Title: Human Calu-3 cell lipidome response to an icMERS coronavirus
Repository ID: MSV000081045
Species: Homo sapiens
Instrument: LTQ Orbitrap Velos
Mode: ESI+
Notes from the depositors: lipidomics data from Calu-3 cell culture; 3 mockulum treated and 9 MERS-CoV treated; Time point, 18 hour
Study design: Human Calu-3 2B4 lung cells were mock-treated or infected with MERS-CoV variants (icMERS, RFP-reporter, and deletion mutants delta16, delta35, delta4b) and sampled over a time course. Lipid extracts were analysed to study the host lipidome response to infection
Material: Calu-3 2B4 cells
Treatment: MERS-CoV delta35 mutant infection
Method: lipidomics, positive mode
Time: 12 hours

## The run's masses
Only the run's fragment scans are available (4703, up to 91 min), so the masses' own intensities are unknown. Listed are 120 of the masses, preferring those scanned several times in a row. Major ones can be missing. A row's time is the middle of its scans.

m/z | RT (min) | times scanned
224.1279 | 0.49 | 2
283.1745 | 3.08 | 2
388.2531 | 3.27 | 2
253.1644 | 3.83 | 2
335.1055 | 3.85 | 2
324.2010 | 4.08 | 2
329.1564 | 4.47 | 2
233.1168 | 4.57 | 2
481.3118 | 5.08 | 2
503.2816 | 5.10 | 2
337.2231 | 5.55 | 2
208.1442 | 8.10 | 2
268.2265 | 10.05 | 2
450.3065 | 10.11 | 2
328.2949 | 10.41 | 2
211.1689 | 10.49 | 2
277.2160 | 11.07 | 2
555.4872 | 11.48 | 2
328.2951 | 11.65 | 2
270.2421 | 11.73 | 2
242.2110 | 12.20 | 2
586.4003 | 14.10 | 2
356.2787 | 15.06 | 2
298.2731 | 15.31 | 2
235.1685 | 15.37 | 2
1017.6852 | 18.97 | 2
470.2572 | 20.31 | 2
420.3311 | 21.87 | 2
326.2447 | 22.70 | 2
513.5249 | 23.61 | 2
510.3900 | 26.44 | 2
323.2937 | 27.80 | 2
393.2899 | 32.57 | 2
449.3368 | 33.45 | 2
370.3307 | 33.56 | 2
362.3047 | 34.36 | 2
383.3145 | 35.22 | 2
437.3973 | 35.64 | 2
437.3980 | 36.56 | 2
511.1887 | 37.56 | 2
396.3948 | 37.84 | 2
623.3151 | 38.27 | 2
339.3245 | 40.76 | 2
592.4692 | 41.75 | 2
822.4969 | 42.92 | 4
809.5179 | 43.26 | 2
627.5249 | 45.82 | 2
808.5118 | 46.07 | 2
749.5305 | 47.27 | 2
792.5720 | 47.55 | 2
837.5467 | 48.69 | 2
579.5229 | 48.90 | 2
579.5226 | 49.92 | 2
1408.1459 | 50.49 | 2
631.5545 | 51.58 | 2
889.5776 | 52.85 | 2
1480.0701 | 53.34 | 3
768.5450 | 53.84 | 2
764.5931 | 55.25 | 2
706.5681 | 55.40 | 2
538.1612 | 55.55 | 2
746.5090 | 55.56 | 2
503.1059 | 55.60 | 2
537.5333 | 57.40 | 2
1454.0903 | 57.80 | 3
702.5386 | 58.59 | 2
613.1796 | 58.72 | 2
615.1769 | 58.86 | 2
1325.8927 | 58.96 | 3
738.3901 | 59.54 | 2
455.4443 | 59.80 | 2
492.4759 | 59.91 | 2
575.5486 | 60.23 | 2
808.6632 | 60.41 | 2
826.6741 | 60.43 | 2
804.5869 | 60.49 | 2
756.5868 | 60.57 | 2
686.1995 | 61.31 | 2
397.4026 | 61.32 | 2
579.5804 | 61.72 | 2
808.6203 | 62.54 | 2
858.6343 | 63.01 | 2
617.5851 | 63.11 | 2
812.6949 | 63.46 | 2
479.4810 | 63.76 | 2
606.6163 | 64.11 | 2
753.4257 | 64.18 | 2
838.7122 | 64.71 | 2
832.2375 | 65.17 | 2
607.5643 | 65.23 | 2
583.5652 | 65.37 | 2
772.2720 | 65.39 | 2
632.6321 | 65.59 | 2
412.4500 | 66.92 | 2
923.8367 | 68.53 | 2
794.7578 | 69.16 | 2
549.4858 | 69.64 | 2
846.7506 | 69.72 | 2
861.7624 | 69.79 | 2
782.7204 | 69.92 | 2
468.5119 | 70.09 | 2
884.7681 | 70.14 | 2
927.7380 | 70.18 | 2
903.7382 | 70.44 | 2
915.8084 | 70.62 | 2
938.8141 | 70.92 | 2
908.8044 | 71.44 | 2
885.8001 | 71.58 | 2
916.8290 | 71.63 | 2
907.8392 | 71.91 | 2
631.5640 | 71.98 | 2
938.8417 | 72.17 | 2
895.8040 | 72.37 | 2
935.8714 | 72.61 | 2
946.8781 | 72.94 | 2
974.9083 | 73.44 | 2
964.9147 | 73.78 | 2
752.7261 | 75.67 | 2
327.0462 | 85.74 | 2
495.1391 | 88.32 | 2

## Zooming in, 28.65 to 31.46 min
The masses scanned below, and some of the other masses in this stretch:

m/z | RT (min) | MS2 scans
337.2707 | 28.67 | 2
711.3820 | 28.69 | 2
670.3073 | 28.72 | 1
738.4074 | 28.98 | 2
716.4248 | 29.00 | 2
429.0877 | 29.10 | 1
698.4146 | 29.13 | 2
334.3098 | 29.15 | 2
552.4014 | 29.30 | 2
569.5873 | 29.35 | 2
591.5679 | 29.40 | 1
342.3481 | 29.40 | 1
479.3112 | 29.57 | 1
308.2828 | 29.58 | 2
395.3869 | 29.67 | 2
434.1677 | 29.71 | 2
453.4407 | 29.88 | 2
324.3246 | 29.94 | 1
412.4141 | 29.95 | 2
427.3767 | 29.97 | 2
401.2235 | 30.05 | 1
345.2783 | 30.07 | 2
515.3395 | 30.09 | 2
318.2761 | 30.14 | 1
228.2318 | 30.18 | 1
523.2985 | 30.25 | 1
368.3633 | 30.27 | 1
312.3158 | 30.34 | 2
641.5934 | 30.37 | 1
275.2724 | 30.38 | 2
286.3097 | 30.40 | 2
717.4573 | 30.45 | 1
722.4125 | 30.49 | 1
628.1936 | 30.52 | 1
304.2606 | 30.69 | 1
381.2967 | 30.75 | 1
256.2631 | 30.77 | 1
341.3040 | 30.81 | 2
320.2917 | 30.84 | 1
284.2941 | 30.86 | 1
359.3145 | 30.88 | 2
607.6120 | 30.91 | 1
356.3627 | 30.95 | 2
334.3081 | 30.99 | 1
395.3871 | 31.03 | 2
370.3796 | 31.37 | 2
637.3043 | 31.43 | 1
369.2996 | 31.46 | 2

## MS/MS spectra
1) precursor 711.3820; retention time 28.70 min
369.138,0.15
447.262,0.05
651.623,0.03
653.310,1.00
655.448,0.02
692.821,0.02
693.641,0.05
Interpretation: Ranked ion formulas (unconfirmed): C39H55N2O10+, score 0.10.

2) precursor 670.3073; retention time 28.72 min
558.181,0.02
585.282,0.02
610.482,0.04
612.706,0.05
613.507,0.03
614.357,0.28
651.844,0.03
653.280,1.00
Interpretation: Not annotated.

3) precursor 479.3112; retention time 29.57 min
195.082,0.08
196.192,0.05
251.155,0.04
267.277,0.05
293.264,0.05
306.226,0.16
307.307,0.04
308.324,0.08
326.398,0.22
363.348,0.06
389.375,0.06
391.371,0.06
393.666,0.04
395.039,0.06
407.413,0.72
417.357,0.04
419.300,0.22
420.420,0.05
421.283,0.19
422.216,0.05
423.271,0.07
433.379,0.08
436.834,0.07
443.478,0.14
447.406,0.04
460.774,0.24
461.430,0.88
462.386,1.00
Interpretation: Tentative composition C29H44NaO4+. This ion alone may not settle the call.

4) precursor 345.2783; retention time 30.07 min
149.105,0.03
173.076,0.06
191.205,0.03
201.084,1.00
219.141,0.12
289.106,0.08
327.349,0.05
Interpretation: The ion is C23H37O2+. A better scan would help confirm this. Much of the strong signal is not assigned to this ion.

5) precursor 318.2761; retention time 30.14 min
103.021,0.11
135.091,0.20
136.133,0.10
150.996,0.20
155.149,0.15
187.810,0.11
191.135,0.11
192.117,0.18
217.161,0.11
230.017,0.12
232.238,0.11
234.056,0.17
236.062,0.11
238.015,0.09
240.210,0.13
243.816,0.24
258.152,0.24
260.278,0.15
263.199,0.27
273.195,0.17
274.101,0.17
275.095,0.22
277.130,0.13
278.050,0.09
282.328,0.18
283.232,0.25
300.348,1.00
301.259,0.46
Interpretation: Tentative composition C19H37NNaO+. This ion alone may not settle the call. Much of the strong signal is not assigned to this ion.

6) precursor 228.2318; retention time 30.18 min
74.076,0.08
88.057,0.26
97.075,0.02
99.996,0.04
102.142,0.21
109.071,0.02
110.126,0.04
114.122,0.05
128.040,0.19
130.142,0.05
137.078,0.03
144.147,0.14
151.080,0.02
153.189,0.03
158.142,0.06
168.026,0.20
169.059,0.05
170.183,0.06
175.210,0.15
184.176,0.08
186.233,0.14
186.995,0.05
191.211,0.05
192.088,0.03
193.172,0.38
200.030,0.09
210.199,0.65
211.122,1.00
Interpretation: Tentative composition C14H30NO+. Much of the strong signal is not assigned to this ion.

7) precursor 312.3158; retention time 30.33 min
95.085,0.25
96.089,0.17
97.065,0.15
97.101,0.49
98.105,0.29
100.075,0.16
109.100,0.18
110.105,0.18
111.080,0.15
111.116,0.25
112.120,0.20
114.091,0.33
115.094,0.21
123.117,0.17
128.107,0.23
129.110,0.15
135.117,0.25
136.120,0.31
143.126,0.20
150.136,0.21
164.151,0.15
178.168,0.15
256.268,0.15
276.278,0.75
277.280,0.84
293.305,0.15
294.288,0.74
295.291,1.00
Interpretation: Mass differences fit NH3 to 295.291, H2O + NH3 to 277.280. Small ions: 111.116 C8H15+, 97.101 C7H13+, 95.085 C7H11+.

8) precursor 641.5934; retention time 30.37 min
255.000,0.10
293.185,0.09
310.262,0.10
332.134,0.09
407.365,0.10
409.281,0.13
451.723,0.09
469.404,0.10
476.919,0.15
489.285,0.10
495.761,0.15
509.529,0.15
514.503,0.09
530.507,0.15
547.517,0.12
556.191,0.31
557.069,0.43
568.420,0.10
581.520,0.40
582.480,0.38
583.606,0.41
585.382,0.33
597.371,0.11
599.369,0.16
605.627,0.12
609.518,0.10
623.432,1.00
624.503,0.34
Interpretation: Tentative composition C40H78N2NaO2+. This ion alone may not settle the call. Much of the strong signal is not assigned to this ion.

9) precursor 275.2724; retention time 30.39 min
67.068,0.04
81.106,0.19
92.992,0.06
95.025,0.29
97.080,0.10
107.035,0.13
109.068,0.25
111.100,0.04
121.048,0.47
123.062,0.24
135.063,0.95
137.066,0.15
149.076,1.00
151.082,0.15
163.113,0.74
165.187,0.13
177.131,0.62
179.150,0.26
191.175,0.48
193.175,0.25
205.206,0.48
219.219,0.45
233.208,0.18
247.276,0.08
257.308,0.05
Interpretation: The ion is C20H35+. A better scan would help confirm this. Much of the strong signal is not assigned to this ion.

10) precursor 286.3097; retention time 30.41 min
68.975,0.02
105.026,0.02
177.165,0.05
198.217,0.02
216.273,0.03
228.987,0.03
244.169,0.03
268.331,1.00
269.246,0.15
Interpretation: Tentative composition C18H40NO+. A better scan would help confirm this.

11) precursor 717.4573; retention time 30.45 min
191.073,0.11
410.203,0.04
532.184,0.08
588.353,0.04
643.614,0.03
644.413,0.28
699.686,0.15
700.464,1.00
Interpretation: Tentative composition C42H61N4O6+. A better scan would help confirm this. Much of the strong signal is not assigned to this ion.

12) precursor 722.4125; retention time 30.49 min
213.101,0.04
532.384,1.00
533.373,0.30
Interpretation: Tentative composition C42H57N3NaO6+. A better scan would help confirm this.

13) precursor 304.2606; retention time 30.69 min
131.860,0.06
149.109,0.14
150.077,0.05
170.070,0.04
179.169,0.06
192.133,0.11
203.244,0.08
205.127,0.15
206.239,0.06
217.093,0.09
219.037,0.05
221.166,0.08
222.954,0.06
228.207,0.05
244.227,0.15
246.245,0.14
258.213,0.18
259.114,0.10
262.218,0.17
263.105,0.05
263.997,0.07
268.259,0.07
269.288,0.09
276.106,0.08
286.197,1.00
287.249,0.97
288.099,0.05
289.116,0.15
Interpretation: The ion is C18H35NNaO+. This ion alone may not settle the call. Much of the strong signal is not assigned to this ion.

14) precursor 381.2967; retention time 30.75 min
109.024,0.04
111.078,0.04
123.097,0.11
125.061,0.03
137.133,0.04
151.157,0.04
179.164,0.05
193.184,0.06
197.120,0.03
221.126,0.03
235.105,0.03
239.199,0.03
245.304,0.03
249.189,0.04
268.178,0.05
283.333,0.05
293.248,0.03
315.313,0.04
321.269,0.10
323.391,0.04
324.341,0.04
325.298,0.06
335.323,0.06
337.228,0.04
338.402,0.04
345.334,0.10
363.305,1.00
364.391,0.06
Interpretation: Tentative composition C21H42NaO4+. This ion alone may not settle the call.

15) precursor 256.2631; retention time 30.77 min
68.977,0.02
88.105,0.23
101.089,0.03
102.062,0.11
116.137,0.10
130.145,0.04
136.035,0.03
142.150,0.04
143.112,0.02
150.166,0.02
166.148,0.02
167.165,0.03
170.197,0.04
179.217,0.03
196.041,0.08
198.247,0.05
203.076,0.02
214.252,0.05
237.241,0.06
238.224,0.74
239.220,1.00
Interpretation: Tentative composition C16H34NO+. A better scan would help confirm this. Much of the strong signal is not assigned to this ion.

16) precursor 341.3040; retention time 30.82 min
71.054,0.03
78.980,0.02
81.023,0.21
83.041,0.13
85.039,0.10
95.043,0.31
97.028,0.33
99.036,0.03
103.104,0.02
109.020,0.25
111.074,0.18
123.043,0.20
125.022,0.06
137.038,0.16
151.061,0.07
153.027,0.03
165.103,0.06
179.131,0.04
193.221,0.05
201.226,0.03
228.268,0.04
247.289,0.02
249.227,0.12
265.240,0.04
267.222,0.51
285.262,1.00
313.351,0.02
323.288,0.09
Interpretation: Tentative composition C21H41O3+. A better scan would help confirm this. Much of the strong signal is not assigned to this ion.

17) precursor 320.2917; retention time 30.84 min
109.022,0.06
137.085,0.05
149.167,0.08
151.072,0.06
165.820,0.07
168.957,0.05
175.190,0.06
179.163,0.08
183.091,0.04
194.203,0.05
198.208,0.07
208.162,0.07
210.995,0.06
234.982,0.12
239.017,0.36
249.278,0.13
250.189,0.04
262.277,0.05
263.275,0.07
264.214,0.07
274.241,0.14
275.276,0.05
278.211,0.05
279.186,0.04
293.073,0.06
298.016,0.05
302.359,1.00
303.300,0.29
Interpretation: Tentative composition C19H39NNaO+. This ion alone may not settle the call.

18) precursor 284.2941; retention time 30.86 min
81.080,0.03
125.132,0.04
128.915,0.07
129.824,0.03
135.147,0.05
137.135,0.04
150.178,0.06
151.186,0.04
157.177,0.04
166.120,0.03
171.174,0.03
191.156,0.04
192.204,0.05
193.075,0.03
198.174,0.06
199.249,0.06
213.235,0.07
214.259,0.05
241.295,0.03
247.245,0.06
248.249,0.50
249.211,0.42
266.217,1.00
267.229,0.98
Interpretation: Tentative composition C18H38NO+.

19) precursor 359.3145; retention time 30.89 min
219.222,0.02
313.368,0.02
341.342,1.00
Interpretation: Tentative composition C21H43O4+. A better scan would help confirm this. Much of the strong signal is not assigned to this ion.

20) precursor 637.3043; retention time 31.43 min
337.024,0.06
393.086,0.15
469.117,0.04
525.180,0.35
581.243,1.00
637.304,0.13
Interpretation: Ranked ion formulas (unconfirmed): C27H50NaO15+, score 0.25. Mass differences fit C4H8 to 581.243.

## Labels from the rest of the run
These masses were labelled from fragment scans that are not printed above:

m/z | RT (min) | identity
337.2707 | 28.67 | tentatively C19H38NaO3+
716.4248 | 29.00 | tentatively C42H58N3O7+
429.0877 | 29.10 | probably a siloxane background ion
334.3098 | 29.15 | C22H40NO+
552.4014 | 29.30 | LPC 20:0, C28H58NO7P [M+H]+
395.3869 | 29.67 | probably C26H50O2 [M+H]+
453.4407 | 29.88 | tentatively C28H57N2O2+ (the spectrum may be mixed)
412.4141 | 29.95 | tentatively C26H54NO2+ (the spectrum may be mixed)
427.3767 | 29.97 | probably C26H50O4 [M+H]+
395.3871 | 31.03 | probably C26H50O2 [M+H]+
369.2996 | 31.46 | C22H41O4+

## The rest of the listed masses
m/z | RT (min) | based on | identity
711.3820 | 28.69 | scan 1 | not assigned
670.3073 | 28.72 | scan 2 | not assigned
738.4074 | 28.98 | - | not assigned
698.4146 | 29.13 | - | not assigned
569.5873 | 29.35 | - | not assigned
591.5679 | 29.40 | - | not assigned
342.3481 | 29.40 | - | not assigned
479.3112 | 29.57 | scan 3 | tentatively C29H44NaO4+
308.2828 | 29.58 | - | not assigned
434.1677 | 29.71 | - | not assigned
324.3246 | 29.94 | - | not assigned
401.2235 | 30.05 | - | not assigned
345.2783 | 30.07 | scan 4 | probably C23H37O2+ (the spectrum may be mixed)
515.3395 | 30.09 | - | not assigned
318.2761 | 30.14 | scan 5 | tentatively C19H37NNaO+ (the spectrum may be mixed)
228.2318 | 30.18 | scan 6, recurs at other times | tentatively C14H30NO+ (the spectrum may be mixed) (perhaps background, or a peak's tail)
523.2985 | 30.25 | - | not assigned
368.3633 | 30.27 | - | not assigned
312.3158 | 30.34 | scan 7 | not assigned
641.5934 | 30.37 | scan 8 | tentatively C40H78N2NaO2+ (the spectrum may be mixed)
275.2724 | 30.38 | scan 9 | probably C20H35+ (the spectrum may be mixed)
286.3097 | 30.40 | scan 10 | tentatively C18H40NO+
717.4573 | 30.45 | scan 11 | tentatively C42H61N4O6+ (the spectrum may be mixed)
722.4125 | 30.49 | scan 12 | tentatively C42H57N3NaO6+
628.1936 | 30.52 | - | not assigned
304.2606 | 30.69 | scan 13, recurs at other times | probably C18H35NNaO+ (the spectrum may be mixed) (perhaps background, or a peak's tail)
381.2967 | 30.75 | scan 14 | tentatively C21H42NaO4+
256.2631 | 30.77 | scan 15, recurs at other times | tentatively C16H34NO+ (the spectrum may be mixed) (perhaps background, or a peak's tail)
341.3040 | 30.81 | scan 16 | tentatively C21H41O3+ (the spectrum may be mixed)
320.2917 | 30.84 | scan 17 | tentatively C19H39NNaO+
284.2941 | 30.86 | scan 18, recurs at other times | tentatively C18H38NO+ (perhaps background, or a peak's tail)
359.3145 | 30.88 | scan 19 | tentatively C21H43O4+ (the spectrum may be mixed)
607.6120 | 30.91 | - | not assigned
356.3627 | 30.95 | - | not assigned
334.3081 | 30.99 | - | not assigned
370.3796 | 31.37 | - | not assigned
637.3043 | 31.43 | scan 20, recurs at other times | not assigned (perhaps background, or a peak's tail)